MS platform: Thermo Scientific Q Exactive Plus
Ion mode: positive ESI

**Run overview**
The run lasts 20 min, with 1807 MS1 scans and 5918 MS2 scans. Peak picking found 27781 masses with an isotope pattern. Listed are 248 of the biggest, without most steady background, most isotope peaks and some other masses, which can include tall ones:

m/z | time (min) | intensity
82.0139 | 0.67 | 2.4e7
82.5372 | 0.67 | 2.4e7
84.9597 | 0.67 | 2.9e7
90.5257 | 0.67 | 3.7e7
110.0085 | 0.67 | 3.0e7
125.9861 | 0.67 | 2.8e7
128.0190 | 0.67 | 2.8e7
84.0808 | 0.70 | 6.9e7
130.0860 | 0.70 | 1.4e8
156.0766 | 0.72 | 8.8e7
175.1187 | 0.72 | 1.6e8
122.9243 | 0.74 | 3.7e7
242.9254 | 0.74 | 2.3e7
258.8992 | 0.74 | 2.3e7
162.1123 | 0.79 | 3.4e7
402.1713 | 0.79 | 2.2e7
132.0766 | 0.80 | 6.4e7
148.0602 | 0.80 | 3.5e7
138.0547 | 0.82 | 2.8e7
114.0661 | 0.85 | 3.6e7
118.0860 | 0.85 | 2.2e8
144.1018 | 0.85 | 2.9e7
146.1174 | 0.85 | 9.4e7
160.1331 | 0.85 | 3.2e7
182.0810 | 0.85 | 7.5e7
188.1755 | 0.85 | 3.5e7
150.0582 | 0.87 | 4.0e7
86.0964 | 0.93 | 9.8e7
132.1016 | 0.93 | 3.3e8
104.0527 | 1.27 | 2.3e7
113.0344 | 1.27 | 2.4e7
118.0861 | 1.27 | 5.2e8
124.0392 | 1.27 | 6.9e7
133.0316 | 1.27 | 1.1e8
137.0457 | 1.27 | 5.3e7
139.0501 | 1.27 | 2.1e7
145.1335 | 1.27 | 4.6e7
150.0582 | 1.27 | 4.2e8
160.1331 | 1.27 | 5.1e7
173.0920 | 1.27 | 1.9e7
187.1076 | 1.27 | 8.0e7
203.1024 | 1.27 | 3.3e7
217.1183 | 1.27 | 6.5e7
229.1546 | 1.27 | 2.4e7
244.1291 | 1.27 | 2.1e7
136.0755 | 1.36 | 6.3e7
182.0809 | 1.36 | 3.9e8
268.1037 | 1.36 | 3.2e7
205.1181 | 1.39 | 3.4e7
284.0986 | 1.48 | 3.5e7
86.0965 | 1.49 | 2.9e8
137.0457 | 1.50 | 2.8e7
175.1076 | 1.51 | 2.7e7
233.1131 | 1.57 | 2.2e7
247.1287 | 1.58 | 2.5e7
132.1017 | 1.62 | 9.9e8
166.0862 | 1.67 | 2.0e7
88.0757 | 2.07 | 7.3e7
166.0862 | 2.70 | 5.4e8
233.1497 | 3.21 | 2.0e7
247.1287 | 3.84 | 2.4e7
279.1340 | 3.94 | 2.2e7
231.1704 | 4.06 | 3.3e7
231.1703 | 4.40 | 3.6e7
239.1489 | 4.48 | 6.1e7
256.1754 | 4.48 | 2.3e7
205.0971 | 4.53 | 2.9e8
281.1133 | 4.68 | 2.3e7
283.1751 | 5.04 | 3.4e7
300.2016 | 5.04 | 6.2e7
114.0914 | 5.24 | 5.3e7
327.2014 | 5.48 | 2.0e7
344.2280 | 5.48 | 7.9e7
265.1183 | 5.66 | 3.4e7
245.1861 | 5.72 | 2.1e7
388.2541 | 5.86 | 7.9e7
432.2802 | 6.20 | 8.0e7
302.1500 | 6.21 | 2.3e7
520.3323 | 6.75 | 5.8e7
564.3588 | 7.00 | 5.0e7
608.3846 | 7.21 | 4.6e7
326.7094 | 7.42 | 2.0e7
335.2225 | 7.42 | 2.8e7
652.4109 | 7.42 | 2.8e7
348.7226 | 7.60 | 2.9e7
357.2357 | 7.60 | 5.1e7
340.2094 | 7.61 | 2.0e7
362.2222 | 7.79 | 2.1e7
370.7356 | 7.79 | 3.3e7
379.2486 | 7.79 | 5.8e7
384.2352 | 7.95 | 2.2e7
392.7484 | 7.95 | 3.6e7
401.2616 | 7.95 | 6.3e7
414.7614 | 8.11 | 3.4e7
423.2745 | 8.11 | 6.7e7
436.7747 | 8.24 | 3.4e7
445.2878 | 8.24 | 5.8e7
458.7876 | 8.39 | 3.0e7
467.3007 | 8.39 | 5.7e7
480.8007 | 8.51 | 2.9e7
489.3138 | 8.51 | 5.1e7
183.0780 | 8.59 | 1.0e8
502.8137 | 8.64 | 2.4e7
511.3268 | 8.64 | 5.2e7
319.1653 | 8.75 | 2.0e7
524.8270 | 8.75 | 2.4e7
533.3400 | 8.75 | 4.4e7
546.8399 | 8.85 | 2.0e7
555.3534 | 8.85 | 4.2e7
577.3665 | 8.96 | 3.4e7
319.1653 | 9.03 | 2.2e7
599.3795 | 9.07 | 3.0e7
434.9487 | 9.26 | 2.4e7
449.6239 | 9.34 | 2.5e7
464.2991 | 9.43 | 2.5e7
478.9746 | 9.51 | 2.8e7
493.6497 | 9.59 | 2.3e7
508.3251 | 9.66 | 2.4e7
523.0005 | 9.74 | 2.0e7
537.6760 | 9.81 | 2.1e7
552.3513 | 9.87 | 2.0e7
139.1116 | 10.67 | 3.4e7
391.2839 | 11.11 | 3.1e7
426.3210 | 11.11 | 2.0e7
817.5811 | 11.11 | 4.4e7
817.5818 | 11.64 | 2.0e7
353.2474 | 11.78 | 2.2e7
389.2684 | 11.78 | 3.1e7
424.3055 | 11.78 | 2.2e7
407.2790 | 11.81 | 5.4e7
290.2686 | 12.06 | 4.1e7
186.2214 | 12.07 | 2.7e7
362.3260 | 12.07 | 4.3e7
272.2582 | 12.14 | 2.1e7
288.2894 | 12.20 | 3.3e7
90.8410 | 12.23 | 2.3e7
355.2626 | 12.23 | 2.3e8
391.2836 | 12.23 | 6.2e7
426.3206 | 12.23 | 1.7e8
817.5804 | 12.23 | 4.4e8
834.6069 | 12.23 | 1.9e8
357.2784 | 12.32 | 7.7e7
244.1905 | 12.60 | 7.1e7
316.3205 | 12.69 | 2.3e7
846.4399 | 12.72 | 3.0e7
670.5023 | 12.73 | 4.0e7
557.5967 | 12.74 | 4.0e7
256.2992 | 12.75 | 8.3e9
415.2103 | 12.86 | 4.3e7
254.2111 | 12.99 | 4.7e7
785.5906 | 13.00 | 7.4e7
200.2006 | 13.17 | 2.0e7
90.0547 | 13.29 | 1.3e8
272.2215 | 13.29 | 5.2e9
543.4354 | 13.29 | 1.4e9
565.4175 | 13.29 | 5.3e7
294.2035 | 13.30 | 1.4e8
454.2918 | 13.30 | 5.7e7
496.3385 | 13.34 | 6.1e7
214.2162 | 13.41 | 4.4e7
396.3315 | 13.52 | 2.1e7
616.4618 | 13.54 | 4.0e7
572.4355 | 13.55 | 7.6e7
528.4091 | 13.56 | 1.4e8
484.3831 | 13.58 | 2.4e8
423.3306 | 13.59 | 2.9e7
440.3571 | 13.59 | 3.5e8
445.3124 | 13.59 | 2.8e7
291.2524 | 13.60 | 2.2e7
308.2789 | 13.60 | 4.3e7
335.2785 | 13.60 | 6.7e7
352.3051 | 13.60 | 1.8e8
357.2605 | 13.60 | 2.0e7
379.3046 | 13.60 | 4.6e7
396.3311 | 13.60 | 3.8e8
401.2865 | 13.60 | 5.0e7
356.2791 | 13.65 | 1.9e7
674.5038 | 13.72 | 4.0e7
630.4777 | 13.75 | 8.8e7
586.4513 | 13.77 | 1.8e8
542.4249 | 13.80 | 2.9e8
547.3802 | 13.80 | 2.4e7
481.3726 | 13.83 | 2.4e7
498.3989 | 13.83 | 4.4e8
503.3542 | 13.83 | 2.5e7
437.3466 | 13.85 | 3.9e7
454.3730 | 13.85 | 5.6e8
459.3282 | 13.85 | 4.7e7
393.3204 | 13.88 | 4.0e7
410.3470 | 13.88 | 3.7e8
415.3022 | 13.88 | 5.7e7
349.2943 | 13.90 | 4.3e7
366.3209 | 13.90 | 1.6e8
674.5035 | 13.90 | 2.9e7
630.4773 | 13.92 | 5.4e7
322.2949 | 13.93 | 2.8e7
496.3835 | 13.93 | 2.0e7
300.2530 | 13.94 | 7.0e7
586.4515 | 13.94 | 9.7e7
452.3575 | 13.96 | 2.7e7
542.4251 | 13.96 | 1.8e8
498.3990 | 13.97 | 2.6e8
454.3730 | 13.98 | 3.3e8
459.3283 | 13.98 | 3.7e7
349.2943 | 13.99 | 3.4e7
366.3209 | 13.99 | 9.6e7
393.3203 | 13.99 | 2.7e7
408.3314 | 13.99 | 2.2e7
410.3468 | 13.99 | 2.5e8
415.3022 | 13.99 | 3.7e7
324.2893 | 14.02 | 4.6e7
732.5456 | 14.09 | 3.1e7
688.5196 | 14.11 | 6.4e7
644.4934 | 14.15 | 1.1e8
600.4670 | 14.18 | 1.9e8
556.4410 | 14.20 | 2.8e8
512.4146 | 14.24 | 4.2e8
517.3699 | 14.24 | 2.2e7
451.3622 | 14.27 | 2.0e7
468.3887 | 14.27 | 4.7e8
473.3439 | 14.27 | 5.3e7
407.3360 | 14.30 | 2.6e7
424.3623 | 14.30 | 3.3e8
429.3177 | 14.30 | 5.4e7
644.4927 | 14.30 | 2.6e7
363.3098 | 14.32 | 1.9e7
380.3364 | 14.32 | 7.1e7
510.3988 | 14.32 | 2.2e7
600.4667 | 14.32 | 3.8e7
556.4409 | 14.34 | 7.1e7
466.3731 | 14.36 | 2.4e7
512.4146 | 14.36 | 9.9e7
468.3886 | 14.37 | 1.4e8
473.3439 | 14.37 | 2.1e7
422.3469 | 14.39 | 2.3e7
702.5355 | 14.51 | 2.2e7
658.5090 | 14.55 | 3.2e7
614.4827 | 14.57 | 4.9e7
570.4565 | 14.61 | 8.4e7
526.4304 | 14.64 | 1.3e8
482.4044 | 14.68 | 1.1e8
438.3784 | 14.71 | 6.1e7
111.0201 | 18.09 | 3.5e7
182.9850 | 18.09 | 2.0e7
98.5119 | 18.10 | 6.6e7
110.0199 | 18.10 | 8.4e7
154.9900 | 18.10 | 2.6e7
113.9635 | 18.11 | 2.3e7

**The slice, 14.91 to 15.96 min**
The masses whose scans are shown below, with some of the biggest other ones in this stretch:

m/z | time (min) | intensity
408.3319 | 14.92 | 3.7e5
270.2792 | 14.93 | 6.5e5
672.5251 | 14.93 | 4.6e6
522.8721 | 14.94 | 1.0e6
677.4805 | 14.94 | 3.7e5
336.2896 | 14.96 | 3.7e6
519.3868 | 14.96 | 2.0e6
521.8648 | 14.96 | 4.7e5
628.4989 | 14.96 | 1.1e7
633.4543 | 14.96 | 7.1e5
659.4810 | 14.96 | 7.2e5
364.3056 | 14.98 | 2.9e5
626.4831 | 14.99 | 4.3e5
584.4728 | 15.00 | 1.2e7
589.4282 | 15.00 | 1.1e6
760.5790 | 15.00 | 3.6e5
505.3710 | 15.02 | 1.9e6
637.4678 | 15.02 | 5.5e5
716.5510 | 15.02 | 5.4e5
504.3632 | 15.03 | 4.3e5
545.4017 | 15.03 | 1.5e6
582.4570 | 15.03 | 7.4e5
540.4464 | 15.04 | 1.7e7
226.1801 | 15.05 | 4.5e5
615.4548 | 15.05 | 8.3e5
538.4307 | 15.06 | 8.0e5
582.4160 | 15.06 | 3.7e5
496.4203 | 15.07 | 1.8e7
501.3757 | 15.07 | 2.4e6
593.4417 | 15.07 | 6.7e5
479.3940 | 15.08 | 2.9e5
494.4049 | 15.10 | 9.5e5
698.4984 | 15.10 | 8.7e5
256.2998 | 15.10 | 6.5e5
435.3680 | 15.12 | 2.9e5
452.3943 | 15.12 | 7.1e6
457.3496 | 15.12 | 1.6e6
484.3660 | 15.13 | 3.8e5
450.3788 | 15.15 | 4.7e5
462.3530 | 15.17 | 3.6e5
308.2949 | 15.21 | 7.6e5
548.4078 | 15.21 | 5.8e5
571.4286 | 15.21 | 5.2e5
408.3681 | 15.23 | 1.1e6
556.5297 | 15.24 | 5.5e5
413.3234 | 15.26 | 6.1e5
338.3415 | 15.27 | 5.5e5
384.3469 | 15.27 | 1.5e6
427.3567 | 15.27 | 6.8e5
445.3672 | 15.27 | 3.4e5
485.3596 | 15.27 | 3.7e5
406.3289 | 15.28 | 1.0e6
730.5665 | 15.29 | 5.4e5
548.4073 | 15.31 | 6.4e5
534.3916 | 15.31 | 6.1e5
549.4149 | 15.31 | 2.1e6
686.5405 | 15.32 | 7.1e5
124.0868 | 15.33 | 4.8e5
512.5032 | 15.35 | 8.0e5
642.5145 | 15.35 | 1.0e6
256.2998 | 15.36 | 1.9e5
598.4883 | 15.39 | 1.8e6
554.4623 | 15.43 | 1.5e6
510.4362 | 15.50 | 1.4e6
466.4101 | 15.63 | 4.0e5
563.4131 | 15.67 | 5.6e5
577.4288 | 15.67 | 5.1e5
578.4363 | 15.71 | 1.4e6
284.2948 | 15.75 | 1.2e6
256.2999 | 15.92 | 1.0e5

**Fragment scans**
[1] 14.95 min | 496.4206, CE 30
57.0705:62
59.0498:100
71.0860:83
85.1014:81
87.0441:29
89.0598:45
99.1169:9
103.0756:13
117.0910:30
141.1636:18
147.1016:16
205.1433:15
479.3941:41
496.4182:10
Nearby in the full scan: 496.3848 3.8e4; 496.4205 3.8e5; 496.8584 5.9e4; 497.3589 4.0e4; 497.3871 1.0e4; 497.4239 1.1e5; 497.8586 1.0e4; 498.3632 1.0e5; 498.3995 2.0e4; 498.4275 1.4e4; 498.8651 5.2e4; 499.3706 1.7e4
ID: Ion C26H58NO7+, likely [M+NH4]+ of C26H54O7; structure open.
Annotated peaks: 496.4182 C26H58NO7+ precursor; 479.3941 C26H55O7+ (loss of NH3); 205.1433 C10H21O4+; 147.1016 C7H15O3+; 141.1636 C10H21+; 117.0910 C6H13O2+; 103.0756 C5H11O2+; 99.1169 C7H15+; 87.0441 C4H7O2+; 85.1014 C6H13+; 71.0860 C5H11+; 59.0498 C3H7O+; 57.0705 C4H9+
Structure candidates for C26H54O7 [M+NH4]+, most likely first: 0.21 CCCCCCCCCCOCC(C)OCC(C)OCC(C)OCC(C)OCCOCCO (in silico); 0.79 not listed

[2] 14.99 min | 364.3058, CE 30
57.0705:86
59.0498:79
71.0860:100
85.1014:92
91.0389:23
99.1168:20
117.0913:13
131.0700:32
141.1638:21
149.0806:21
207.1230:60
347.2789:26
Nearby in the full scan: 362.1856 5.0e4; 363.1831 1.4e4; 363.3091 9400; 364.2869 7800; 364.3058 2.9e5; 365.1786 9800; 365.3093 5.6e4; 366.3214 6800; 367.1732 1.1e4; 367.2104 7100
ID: Ion formula probably C19H42NO5+.
Annotated peaks: 347.2789 C19H39O5+ (loss of NH3); 207.1230 C9H19O5+; 149.0806 C6H13O4+; 141.1638 C10H21+; 131.0700 C6H11O3+; 117.0913 C6H13O2+; 99.1168 C7H15+; 91.0389 C3H7O3+; 85.1014 C6H13+; 71.0860 C5H11+; 59.0498 C3H7O+; 57.0705 C4H9+

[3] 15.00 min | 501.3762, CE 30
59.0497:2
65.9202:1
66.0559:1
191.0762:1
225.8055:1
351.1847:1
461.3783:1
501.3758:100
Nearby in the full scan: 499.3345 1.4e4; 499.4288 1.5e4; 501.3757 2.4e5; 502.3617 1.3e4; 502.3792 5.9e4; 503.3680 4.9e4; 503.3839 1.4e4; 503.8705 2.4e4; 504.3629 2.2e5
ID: Comes out with scan 1, and together they fit one molecule, C26H54O7, as [M+NH4]+ there and [M+Na]+ here. That would make the ion C26H54NaO7+.

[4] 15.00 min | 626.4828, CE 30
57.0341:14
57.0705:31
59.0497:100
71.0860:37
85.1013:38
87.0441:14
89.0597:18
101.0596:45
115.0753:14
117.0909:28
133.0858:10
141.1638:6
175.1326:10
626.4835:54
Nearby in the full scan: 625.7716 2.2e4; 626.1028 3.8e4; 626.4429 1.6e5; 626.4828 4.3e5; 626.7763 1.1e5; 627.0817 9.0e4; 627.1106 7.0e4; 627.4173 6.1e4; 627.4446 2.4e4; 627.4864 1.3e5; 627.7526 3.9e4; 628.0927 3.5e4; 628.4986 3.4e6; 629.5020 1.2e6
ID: Ion C32H68NO10+, likely [M+NH4]+ of C32H64O10; structure open.
Annotated peaks: 626.4835 C32H68NO10+ precursor; 175.1326 C9H19O3+; 141.1638 C10H21+; 133.0858 C6H13O3+; 117.0909 C6H13O2+; 115.0753 C6H11O2+; 101.0596 C5H9O2+; 89.0597 C4H9O2+; 87.0441 C4H7O2+; 85.1013 C6H13+; 71.0860 C5H11+; 59.0497 C3H7O+; 57.0705 C4H9+; 57.0341 C3H5O+

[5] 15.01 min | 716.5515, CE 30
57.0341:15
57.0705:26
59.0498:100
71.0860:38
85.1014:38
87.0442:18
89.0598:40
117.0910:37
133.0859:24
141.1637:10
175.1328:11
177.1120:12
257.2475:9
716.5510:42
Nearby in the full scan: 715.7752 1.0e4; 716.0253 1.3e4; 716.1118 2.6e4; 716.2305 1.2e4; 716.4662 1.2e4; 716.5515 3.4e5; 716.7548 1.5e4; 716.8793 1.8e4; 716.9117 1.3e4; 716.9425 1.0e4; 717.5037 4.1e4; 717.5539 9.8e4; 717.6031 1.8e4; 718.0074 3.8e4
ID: Ion C36H78NO12+, likely [M+NH4]+ of C36H74O12; structure open. Likely class: Organooxygen compounds.
Annotated peaks: 716.5510 C36H78NO12+ precursor; 257.2475 C16H33O2+; 177.1120 C8H17O4+; 175.1328 C9H19O3+; 141.1637 C10H21+; 133.0859 C6H13O3+; 117.0910 C6H13O2+; 89.0598 C4H9O2+; 87.0442 C4H7O2+; 85.1014 C6H13+; 71.0860 C5H11+; 59.0498 C3H7O+; 57.0705 C4H9+; 57.0341 C3H5O+
Structure candidates for C36H74O12 [M+NH4]+, most likely first: 0.16 CCCCCCCCCCOCC(C)OCC(C)OCC(C)OCC(C)OCCOCCOCCOCCOCCOCCOCCO (in silico); 0.84 not listed

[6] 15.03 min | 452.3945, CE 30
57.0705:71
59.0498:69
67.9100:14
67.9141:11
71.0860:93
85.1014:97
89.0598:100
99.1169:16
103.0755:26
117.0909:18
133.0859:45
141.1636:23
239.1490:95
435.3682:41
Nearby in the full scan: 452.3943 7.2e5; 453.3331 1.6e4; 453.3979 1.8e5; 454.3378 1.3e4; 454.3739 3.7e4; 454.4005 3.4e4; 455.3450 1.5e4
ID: [M+NH4]+ of C24H50O6; a weak lead is CCCCCCCCCCCCCCOCCOCCOCCOCCOCCO or something close to it.
Annotated peaks: 435.3682 C24H51O6+ (loss of NH3); 239.1490 C10H23O6+; 141.1636 C10H21+; 117.0909 C6H13O2+; 103.0755 C5H11O2+; 99.1169 C7H15+; 85.1014 C6H13+; 71.0860 C5H11+; 59.0498 C3H7O+; 57.0705 C4H9+

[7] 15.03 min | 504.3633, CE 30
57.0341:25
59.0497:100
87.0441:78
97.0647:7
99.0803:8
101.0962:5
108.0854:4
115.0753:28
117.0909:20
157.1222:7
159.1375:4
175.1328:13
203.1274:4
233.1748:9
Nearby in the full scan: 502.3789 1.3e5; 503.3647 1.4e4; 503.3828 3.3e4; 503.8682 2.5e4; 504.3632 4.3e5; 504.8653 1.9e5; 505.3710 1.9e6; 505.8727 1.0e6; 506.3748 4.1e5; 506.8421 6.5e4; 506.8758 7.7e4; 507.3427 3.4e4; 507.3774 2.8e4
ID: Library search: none. No confident formula. Small ions: 157.1222 C9H17O2+, 117.0909 C6H13O2+, 115.0753 C6H11O2+, 99.0803 C6H11O+, 97.0647 C6H9O+, 87.0441 C4H7O2+, 59.0497 C3H7O+, 57.0341 C3H5O+.

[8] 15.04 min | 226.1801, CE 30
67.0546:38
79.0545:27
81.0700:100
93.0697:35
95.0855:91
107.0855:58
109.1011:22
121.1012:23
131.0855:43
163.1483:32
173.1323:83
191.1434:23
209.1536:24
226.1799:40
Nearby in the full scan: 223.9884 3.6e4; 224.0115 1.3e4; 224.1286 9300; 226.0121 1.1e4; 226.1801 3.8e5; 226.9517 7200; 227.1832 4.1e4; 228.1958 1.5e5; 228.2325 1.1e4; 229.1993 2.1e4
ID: Composition C13H24NO2+; not identified further.
Annotated peaks: 226.1799 C13H24NO2+ precursor; 209.1536 C13H21O2+ (loss of NH3); 191.1434 C13H19O+ (loss of H2O + NH3); 173.1323 C13H17+ (loss of 2 H2O + NH3); 163.1483 C12H19+ (loss of CH5NO2); 131.0855 C10H11+; 121.1012 C9H13+; 109.1011 C8H13+; 107.0855 C8H11+; 95.0855 C7H11+; 93.0697 C7H9+; 81.0700 C6H9+; 79.0545 C6H7+; 67.0546 C5H7+

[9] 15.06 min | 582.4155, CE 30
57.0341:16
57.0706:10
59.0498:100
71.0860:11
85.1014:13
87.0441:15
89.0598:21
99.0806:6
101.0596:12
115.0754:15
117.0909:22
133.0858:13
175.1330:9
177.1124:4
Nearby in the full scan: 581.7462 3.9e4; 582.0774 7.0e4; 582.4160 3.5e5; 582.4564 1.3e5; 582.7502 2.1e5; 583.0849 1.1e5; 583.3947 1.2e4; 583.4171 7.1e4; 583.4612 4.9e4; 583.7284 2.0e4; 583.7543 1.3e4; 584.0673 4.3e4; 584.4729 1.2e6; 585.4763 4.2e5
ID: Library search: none. No confident formula. Small ions: 133.0858 C6H13O3+, 117.0909 C6H13O2+, 115.0754 C6H11O2+, 101.0596 C5H9O2+, 99.0806 C6H11O+, 89.0598 C4H9O2+, 87.0441 C4H7O2+, 85.1014 C6H13+, 71.0860 C5H11+, 59.0498 C3H7O+, 57.0706 C4H9+, 57.0341 C3H5O+. The spectrum may be mixed.

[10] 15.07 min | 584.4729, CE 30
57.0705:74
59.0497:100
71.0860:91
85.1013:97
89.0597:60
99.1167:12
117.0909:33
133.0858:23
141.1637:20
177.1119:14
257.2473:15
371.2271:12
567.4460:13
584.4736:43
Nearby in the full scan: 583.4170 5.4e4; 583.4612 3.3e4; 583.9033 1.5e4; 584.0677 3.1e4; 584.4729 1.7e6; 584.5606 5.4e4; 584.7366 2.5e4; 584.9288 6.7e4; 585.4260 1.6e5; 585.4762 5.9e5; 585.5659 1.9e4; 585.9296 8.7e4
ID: Ion C30H66NO9+, likely [M+NH4]+ of C30H62O9; structure open.
Annotated peaks: 584.4736 C30H66NO9+ precursor; 567.4460 C30H63O9+ (loss of NH3); 371.2271 C16H35O9+; 257.2473 C16H33O2+; 177.1119 C8H17O4+; 141.1637 C10H21+; 133.0858 C6H13O3+; 117.0909 C6H13O2+; 99.1167 C7H15+; 89.0597 C4H9O2+; 85.1013 C6H13+; 71.0860 C5H11+; 59.0497 C3H7O+; 57.0705 C4H9+
Structure candidates for C30H62O9 [M+NH4]+, most likely first: 0.22 CCCCCCCCCCOCC(C)OCC(C)OCC(C)OCC(C)OCCOCCOCCOCCO (in silico); 0.78 not listed

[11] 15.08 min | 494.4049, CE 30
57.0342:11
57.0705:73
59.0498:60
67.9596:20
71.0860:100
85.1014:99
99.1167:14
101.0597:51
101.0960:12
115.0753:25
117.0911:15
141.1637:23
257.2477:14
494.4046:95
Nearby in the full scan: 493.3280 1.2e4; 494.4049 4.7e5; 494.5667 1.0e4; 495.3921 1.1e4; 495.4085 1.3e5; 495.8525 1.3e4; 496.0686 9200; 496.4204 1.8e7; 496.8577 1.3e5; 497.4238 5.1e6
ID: Ion C26H56NO7+, likely [M+NH4]+ of C26H52O7; structure open.
Annotated peaks: 494.4046 C26H56NO7+ precursor; 257.2477 C16H33O2+; 141.1637 C10H21+; 117.0911 C6H13O2+; 115.0753 C6H11O2+; 101.0960 C6H13O+; 101.0597 C5H9O2+; 99.1167 C7H15+; 85.1014 C6H13+; 71.0860 C5H11+; 59.0498 C3H7O+; 57.0705 C4H9+; 57.0342 C3H5O+

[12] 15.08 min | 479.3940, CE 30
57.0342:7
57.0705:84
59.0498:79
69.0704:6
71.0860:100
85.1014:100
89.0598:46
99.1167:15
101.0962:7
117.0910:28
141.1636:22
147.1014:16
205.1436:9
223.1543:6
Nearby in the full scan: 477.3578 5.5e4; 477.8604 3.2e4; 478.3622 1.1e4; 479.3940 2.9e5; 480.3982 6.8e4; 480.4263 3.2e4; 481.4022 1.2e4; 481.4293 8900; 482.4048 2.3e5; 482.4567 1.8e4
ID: Elutes with scan 1, and together they fit one molecule, C26H54O7, as [M+NH4]+ there and [M+H]+ here. That would make the ion C26H55O7+.
Annotated peaks: 223.1543 C10H23O5+; 205.1436 C10H21O4+; 147.1014 C7H15O3+; 141.1636 C10H21+; 117.0910 C6H13O2+; 101.0962 C6H13O+; 99.1167 C7H15+; 85.1014 C6H13+; 71.0860 C5H11+; 69.0704 C5H9+; 59.0498 C3H7O+; 57.0705 C4H9+; 57.0342 C3H5O+
Structure candidates for C26H54O7 [M+H]+, most likely first: 0.15 CCCCCCCCCCOCC(C)OCC(C)OCC(C)OCC(C)OCCOCCO (in silico); 0.85 not listed

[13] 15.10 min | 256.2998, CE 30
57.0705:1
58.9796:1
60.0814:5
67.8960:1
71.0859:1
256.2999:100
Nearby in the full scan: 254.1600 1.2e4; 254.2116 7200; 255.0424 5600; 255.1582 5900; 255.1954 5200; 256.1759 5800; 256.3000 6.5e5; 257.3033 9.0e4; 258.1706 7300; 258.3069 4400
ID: Composition C17H38N+; not identified further.
Annotated peaks: 256.2999 C17H38N+ precursor; 71.0859 C5H11+; 60.0814 C3H10N+; 57.0705 C4H9+

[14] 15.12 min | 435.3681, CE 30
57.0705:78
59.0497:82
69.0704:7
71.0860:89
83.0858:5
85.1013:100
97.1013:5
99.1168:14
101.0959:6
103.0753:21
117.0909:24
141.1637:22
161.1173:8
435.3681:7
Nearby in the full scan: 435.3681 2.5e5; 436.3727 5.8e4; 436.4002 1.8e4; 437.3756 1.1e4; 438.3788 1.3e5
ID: Appears at about the same time as scan 6, and together they fit one molecule, C24H50O6, as [M+NH4]+ there and [M+H]+ here. The ion is then C24H51O6+.
Annotated peaks: 435.3681 C24H51O6+ precursor; 161.1173 C8H17O3+; 141.1637 C10H21+; 117.0909 C6H13O2+; 103.0753 C5H11O2+; 101.0959 C6H13O+; 99.1168 C7H15+; 97.1013 C7H13+; 85.1013 C6H13+; 83.0858 C6H11+; 71.0860 C5H11+; 69.0704 C5H9+; 59.0497 C3H7O+; 57.0705 C4H9+

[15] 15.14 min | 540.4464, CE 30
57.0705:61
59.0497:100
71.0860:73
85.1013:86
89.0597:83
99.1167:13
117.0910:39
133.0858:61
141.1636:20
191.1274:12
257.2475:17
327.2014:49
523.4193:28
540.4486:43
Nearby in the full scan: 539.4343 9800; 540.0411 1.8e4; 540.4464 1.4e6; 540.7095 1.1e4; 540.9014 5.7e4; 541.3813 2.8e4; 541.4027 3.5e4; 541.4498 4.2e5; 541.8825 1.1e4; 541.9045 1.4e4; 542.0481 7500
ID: Ion C28H62NO8+, likely [M+NH4]+ of C28H58O8; structure open.
Annotated peaks: 540.4486 C28H62NO8+ precursor; 523.4193 C28H59O8+ (loss of NH3); 327.2014 C14H31O8+; 257.2475 C16H33O2+; 191.1274 C9H19O4+; 141.1636 C10H21+; 117.0910 C6H13O2+; 99.1167 C7H15+; 85.1013 C6H13+; 71.0860 C5H11+; 59.0497 C3H7O+; 57.0705 C4H9+
Structure candidates for C28H58O8 [M+NH4]+, most likely first: 0.22 CCCCCCCCCCOCC(C)OCC(C)OCC(C)OCC(C)OCCOCCOCCO (in silico); 0.78 not listed

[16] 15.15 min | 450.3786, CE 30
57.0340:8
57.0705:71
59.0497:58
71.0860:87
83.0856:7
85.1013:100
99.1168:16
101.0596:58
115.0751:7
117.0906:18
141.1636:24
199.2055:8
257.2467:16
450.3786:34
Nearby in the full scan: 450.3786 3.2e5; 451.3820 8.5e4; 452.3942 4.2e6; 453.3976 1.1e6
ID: Ion C24H52NO6+, likely [M+NH4]+ of C24H48O6; structure open.
Annotated peaks: 450.3786 C24H52NO6+ precursor; 257.2467 C16H33O2+; 199.2055 C13H27O+; 141.1636 C10H21+; 117.0906 C6H13O2+; 115.0751 C6H11O2+; 101.0596 C5H9O2+; 99.1168 C7H15+; 85.1013 C6H13+; 83.0856 C6H11+; 71.0860 C5H11+; 59.0497 C3H7O+; 57.0705 C4H9+; 57.0340 C3H5O+

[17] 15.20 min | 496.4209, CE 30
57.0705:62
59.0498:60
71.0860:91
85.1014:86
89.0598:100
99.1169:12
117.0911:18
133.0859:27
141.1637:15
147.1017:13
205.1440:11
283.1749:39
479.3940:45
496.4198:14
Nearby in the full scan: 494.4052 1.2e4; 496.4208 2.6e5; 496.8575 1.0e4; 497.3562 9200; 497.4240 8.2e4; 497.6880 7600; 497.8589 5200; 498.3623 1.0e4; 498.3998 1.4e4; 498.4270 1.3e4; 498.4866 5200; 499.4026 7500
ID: Ion C26H58NO7+, likely [M+NH4]+ of C26H54O7; structure open.
Annotated peaks: 496.4198 C26H58NO7+ precursor; 479.3940 C26H55O7+ (loss of NH3); 283.1749 C12H27O7+; 205.1440 C10H21O4+; 147.1017 C7H15O3+; 141.1637 C10H21+; 117.0911 C6H13O2+; 99.1169 C7H15+; 85.1014 C6H13+; 71.0860 C5H11+; 59.0498 C3H7O+; 57.0705 C4H9+

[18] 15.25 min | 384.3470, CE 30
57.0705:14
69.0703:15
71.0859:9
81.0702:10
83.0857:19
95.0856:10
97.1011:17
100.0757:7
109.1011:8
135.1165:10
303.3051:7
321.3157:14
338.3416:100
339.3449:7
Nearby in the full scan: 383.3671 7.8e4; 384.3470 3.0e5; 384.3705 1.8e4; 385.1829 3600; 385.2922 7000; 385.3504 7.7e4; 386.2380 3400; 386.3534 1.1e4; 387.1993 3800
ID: Ion C23H46NO3+, likely [M+H]+ of C23H45NO3; structure open.
Annotated peaks: 338.3416 C22H44NO+ (loss of CH2O2); 321.3157 C22H41O+ (loss of CH5NO2); 303.3051 C22H39+; 135.1165 C10H15+; 109.1011 C8H13+; 100.0757 C5H10NO+; 97.1011 C7H13+; 95.0856 C7H11+; 83.0857 C6H11+; 81.0702 C6H9+; 71.0859 C5H11+; 69.0703 C5H9+; 57.0705 C4H9+

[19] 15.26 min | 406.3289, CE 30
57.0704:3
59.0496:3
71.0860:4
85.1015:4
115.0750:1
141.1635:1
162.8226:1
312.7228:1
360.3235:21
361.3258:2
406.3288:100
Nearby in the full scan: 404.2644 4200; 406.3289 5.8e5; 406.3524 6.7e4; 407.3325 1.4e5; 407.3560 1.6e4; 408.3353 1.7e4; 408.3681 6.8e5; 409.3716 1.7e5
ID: Elutes with scan 18, and together they fit one molecule, C23H45NO3, as [M+H]+ there and [M+Na]+ here. The ion is then C23H45NNaO3+.
Annotated peaks: 406.3288 C23H45NNaO3+ precursor; 360.3235 C22H43NNaO+ (loss of CH2O2); 141.1635 C10H21+; 115.0750 C6H11O2+; 85.1015 C6H13+; 71.0860 C5H11+; 59.0496 C3H7O+; 57.0704 C4H9+

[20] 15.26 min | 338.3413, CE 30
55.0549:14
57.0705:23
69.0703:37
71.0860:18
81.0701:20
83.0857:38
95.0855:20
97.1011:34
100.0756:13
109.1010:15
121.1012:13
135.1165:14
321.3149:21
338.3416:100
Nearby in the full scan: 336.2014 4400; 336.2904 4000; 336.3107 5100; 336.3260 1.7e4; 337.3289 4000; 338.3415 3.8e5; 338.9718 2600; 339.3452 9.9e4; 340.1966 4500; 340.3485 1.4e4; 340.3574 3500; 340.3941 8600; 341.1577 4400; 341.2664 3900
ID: Comes out with scan 18, which has this ion among its fragments, so it may be a piece broken off in the ion source. From this scan alone: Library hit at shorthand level: FA 22:1 amide | C22H43NO | [M+H]+. Double-bond position and branching are not determined.
Annotated peaks: 338.3416 C22H44NO+ precursor; 321.3149 C22H41O+ (loss of NH3); 135.1165 C10H15+; 121.1012 C9H13+; 109.1010 C8H13+; 100.0756 C5H10NO+; 97.1011 C7H13+; 95.0855 C7H11+; 83.0857 C6H11+; 81.0701 C6H9+; 71.0860 C5H11+; 69.0703 C5H9+; 57.0705 C4H9+; 55.0549 C4H7+

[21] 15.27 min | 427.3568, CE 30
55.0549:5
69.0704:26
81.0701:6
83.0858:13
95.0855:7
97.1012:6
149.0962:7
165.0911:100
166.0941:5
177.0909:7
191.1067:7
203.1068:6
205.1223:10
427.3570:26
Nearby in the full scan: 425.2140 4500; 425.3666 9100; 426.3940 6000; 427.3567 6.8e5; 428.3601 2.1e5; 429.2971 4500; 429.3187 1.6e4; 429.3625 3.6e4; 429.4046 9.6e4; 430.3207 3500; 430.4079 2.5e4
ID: Composition C29H47O2+; not identified further. Likely class: Prenol lipids.
Annotated peaks: 427.3570 C29H47O2+ precursor; 205.1223 C13H17O2+; 203.1068 C13H15O2+; 191.1067 C12H15O2+; 177.0909 C11H13O2+; 165.0911 C10H13O2+; 149.0962 C10H13O+; 97.1012 C7H13+; 95.0855 C7H11+; 83.0858 C6H11+; 81.0701 C6H9+; 69.0704 C5H9+; 55.0549 C4H7+

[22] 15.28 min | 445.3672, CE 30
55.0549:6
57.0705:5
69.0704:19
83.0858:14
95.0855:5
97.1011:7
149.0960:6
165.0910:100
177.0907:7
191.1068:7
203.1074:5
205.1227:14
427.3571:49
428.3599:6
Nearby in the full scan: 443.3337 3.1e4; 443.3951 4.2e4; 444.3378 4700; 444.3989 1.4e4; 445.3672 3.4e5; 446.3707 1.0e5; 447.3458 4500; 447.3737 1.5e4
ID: Composition C29H49O3+; not identified further.
Annotated peaks: 427.3571 C29H47O2+ (loss of H2O); 205.1227 C13H17O2+; 203.1074 C13H15O2+; 191.1068 C12H15O2+; 177.0907 C11H13O2+; 165.0910 C10H13O2+; 149.0960 C10H13O+; 97.1011 C7H13+; 95.0855 C7H11+; 83.0858 C6H11+; 69.0704 C5H9+; 57.0705 C4H9+; 55.0549 C4H7+

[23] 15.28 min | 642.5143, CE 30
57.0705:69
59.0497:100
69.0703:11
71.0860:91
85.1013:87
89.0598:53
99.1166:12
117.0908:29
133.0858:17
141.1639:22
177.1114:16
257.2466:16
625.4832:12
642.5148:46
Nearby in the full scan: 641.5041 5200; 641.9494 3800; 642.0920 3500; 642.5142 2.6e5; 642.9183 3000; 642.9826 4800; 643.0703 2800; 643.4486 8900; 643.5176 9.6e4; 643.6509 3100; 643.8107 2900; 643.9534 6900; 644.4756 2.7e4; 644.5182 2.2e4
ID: Ion C33H72NO10+, likely [M+NH4]+ of C33H68O10; structure open.
Annotated peaks: 642.5148 C33H72NO10+ precursor; 257.2466 C16H33O2+; 177.1114 C8H17O4+; 141.1639 C10H21+; 133.0858 C6H13O3+; 117.0908 C6H13O2+; 99.1166 C7H15+; 89.0598 C4H9O2+; 85.1013 C6H13+; 71.0860 C5H11+; 69.0703 C5H9+; 59.0497 C3H7O+; 57.0705 C4H9+
Structure candidates for C33H68O10 [M+NH4]+, most likely first: 0.21 CCCCCCCCCCOCC(C)OCC(C)OCC(C)OCC(C)OCC(C)OCCOCCOCCOCCO (in silico); 0.79 not listed

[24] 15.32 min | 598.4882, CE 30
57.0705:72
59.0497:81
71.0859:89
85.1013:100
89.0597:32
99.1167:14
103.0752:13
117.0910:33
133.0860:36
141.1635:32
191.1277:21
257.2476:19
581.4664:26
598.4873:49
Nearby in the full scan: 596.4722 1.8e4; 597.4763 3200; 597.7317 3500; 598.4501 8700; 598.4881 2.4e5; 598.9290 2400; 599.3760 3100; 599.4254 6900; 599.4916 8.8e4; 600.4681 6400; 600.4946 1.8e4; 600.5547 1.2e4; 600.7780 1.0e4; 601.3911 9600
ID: Ion C31H68NO9+, likely [M+NH4]+ of C31H64O9; structure open. Likely class: Organooxygen compounds.
Annotated peaks: 598.4873 C31H68NO9+ precursor; 257.2476 C16H33O2+; 191.1277 C9H19O4+; 141.1635 C10H21+; 117.0910 C6H13O2+; 103.0752 C5H11O2+; 99.1167 C7H15+; 85.1013 C6H13+; 71.0859 C5H11+; 59.0497 C3H7O+; 57.0705 C4H9+
Structure candidates for C31H64O9 [M+NH4]+, most likely first: 0.13 CCCCCCCCCCOCC(C)OCC(C)OCC(C)OCC(C)OCC(C)OCCOCCOCCO (in silico); 0.87 not listed

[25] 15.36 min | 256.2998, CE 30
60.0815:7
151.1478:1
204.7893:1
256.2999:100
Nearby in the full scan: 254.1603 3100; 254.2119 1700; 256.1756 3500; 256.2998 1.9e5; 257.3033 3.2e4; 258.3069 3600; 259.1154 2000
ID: Composition C17H38N+; not identified further. Likely class: Organonitrogen compounds.
Annotated peaks: 256.2999 C17H38N+ precursor; 60.0815 C3H10N+

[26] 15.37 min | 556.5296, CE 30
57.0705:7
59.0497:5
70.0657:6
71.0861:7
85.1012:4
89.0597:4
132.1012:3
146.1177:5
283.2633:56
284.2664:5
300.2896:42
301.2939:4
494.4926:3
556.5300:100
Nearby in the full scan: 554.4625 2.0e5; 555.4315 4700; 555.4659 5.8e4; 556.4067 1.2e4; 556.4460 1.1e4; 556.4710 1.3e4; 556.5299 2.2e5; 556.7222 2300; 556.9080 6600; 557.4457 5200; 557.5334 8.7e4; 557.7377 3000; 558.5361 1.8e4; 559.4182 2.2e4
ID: Ion formula probably C34H70NO4+.
Annotated peaks: 556.5300 C34H70NO4+ precursor; 494.4926 C32H64NO2+ (loss of C2H6O2); 300.2896 C18H38NO2+; 283.2633 C18H35O2+; 146.1177 C7H16NO2+; 132.1012 C6H14NO2+; 85.1012 C6H13+; 71.0861 C5H11+; 70.0657 C4H8N+; 59.0497 C3H7O+; 57.0705 C4H9+

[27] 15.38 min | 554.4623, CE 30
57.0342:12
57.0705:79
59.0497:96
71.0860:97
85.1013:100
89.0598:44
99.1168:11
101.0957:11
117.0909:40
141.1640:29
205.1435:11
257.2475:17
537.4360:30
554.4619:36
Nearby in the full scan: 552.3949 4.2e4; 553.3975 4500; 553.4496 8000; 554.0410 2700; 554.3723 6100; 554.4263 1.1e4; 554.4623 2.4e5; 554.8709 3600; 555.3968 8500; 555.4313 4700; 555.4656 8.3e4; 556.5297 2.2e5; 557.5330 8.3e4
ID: Ion C29H64NO8+, likely [M+NH4]+ of C29H60O8; structure open. Likely class: Organooxygen compounds.
Annotated peaks: 554.4619 C29H64NO8+ precursor; 537.4360 C29H61O8+ (loss of NH3); 257.2475 C16H33O2+; 205.1435 C10H21O4+; 141.1640 C10H21+; 117.0909 C6H13O2+; 101.0957 C6H13O+; 99.1168 C7H15+; 85.1013 C6H13+; 71.0860 C5H11+; 59.0497 C3H7O+; 57.0705 C4H9+; 57.0342 C3H5O+
Structure candidates for C29H60O8 [M+NH4]+, most likely first: 0.22 CCCCCCCCCCOCC(C)OCC(C)OCC(C)OCC(C)OCC(C)OCCOCCO (in silico); 0.78 not listed

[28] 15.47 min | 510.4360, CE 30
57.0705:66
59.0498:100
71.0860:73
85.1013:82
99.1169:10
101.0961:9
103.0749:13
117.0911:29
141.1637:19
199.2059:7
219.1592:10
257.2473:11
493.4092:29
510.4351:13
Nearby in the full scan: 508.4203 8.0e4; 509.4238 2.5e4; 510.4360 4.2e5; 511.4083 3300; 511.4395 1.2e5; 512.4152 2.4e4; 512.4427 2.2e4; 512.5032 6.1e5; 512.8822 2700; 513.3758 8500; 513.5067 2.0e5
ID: Ion C27H60NO7+, likely [M+NH4]+ of C27H56O7; structure open.
Annotated peaks: 510.4351 C27H60NO7+ precursor; 493.4092 C27H57O7+ (loss of NH3); 257.2473 C16H33O2+; 219.1592 C11H23O4+; 199.2059 C13H27O+; 141.1637 C10H21+; 117.0911 C6H13O2+; 103.0749 C5H11O2+; 101.0961 C6H13O+; 99.1169 C7H15+; 85.1013 C6H13+; 71.0860 C5H11+; 59.0498 C3H7O+; 57.0705 C4H9+

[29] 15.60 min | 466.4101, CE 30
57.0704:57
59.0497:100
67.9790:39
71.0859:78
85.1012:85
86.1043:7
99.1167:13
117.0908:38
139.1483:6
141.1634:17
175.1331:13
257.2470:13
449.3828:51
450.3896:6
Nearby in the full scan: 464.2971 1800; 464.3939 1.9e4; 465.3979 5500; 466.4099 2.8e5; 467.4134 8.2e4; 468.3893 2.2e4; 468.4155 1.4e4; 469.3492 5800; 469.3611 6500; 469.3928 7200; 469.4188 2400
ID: Ion C25H56NO6+, likely [M+NH4]+ of C25H52O6; structure open.
Annotated peaks: 449.3828 C25H53O6+ (loss of NH3); 175.1331 C9H19O3+; 141.1634 C10H21+; 139.1483 C10H19+; 117.0908 C6H13O2+; 99.1167 C7H15+; 85.1012 C6H13+; 71.0859 C5H11+; 59.0497 C3H7O+; 57.0704 C4H9+
Structure candidates for C25H52O6 [M+NH4]+, most likely first: 0.17 CCCCCCCCCCOC(C)COC(C)COC(C)COC(C)COC(C)CO; 0.16 CCCCCCCCCCOCC(C)OCC(C)OCC(C)OCC(C)OCC(C)O (in silico); 0.67 not listed

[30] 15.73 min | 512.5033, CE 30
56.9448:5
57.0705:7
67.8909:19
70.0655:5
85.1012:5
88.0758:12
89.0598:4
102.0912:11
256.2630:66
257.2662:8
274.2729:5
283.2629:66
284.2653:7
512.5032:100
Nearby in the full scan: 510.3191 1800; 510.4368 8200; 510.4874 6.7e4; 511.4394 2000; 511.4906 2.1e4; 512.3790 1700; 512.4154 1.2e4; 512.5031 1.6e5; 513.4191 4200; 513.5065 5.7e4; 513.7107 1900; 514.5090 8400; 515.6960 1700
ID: Composition C32H66NO3+; not identified further.
Annotated peaks: 512.5032 C32H66NO3+ precursor; 283.2629 C18H35O2+; 274.2729 C16H36NO2+; 256.2630 C16H34NO+; 102.0912 C5H12NO+; 88.0758 C4H10NO+; 85.1012 C6H13+; 70.0655 C4H8N+; 57.0705 C4H9+

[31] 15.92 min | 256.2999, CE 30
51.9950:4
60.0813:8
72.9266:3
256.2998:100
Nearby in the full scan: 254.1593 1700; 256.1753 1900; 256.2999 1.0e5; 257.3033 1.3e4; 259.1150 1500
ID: Composition C17H38N+; not identified further. Likely class: Organonitrogen compounds.
Annotated peaks: 256.2998 C17H38N+ precursor; 60.0813 C3H10N+

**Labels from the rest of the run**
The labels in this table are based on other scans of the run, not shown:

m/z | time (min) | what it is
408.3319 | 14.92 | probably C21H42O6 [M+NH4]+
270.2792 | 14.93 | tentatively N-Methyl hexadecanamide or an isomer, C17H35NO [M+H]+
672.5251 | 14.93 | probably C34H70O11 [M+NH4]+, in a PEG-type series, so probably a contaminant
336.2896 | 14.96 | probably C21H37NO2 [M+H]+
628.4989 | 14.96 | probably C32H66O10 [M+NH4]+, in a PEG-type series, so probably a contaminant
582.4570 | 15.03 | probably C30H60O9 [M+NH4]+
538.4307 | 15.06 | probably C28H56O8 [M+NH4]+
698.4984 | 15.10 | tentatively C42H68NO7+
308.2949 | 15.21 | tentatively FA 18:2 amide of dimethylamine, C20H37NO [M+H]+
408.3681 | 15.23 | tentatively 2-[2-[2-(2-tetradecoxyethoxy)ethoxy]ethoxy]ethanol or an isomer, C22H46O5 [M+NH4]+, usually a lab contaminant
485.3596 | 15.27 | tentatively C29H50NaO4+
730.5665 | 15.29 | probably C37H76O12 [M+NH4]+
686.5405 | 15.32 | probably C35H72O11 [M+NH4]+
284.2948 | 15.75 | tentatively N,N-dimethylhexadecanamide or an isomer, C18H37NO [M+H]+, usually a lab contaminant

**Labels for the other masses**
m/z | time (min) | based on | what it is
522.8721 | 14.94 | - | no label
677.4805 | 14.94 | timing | probably [M+Na]+ of the molecule that gives 672.5251 (C34H70O11), in a PEG-type series, so probably a contaminant
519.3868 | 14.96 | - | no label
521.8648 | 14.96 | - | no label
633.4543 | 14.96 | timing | probably [M+Na]+ of the molecule that gives 628.4989 (C32H66O10), in a PEG-type series, so probably a contaminant
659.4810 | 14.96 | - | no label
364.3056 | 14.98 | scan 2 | tentatively C19H42NO5+
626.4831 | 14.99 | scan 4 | probably C32H64O10 [M+NH4]+
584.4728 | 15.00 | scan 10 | probably C30H62O9 [M+NH4]+, in a PEG-type series, so probably a contaminant
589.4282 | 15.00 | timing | probably [M+Na]+ of the molecule that gives 584.4728 (C30H62O9), in a PEG-type series, so probably a contaminant
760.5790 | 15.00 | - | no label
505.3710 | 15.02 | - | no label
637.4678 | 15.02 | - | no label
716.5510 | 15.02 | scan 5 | probably C36H74O12 [M+NH4]+
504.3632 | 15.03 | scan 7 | no label
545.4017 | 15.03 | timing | probably [M+Na]+ of the molecule that gives 540.4464 (C28H58O8), in a PEG-type series, so probably a contaminant
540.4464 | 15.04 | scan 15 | probably C28H58O8 [M+NH4]+, in a PEG-type series, so probably a contaminant
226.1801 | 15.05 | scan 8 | C13H24NO2+
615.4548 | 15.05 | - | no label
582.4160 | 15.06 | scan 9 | no label
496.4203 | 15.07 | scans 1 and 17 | probably C26H54O7 [M+NH4]+, in a PEG-type series, so probably a contaminant
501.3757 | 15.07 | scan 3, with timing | probably [M+Na]+ of the molecule that gives 496.4203 (C26H54O7), in a PEG-type series, so probably a contaminant
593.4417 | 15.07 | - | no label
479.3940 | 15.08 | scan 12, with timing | probably [M+H]+ of the molecule that gives 496.4203 (C26H54O7), in a PEG-type series, so probably a contaminant
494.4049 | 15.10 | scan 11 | probably C26H52O7 [M+NH4]+
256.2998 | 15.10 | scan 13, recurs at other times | C17H38N+ (perhaps background, or a peak's tail)
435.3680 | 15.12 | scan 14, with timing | probably [M+H]+ of the molecule that gives 452.3943 (tentatively CCCCCCCCCCCCCCOCCOCCOCCOCCOCCO or an isomer), usually a lab contaminant
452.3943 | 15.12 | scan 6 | tentatively CCCCCCCCCCCCCCOCCOCCOCCOCCOCCO or an isomer, C24H50O6 [M+NH4]+, usually a lab contaminant
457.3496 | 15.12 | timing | probably [M+Na]+ of the molecule that gives 452.3943 (tentatively CCCCCCCCCCCCCCOCCOCCOCCOCCOCCO or an isomer), usually a lab contaminant
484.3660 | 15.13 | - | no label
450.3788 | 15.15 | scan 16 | probably C24H48O6 [M+NH4]+
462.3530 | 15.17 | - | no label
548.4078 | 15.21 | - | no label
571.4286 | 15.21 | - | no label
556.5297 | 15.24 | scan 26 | tentatively C34H70NO4+
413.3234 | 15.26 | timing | probably [M+Na]+ of the molecule that gives 408.3681 (C22H46O5), usually a lab contaminant
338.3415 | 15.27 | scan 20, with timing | putatively FA 22:1 amide, C22H43NO [M+H]+, usually a lab contaminant, though it may just be an in-source fragment of the molecule that gives 384.3469 (C23H45NO3)
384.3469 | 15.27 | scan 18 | probably C23H45NO3 [M+H]+
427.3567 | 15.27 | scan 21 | C29H47O2+
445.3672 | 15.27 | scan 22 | C29H49O3+
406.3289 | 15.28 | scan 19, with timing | probably [M+Na]+ of the molecule that gives 384.3469 (C23H45NO3)
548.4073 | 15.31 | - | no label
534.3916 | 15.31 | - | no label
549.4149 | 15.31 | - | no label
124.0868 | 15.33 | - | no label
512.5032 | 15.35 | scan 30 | C32H66NO3+
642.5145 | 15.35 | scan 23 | probably C33H68O10 [M+NH4]+
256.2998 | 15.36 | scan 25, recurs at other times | C17H38N+ (perhaps background, or a peak's tail)
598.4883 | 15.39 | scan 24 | probably C31H64O9 [M+NH4]+
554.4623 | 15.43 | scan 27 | probably C29H60O8 [M+NH4]+
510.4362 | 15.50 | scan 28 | probably C27H56O7 [M+NH4]+
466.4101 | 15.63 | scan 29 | probably C25H52O6 [M+NH4]+
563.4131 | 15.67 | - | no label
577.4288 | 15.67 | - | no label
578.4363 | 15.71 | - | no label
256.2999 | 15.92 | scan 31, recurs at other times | C17H38N+ (perhaps background, or a peak's tail)

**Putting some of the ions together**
- At 14.93 min, 2 masses probably come from one molecule, C34H70O11, in a PEG-type series, so probably a contaminant: 672.5251 [M+NH4]+ and 677.4805 [M+Na]+.
- At 14.96 min, 2 masses probably come from one molecule, C32H66O10, in a PEG-type series, so probably a contaminant: 628.4989 [M+NH4]+ and 633.4543 [M+Na]+.
- At 15.00 min, 2 masses probably come from one molecule, C30H62O9, in a PEG-type series, so probably a contaminant: 584.4728 [M+NH4]+ and 589.4282 [M+Na]+.
- At 15.04 min, 2 masses probably come from one molecule, C28H58O8, in a PEG-type series, so probably a contaminant: 540.4464 [M+NH4]+ and 545.4017 [M+Na]+.
- At 15.07 min, 3 masses probably come from one molecule, C26H54O7, in a PEG-type series, so probably a contaminant: 496.4203 [M+NH4]+, 479.3940 [M+H]+ and 501.3757 [M+Na]+.
- At 15.12 min, 3 masses probably come from one molecule, tentatively CCCCCCCCCCCCCCOCCOCCOCCOCCOCCO or an isomer (C24H50O6), usually a lab contaminant: 452.3943 [M+NH4]+, 435.3680 [M+H]+ and 457.3496 [M+Na]+.
- At 15.23 min, 2 masses probably come from one molecule, tentatively 2-[2-[2-(2-tetradecoxyethoxy)ethoxy]ethoxy]ethanol or an isomer (C22H46O5), usually a lab contaminant: 408.3681 [M+NH4]+ and 413.3234 [M+Na]+.
- At 15.27 min, 2 masses probably come from one molecule, C23H45NO3: 384.3469 [M+H]+ and 406.3289 [M+Na]+.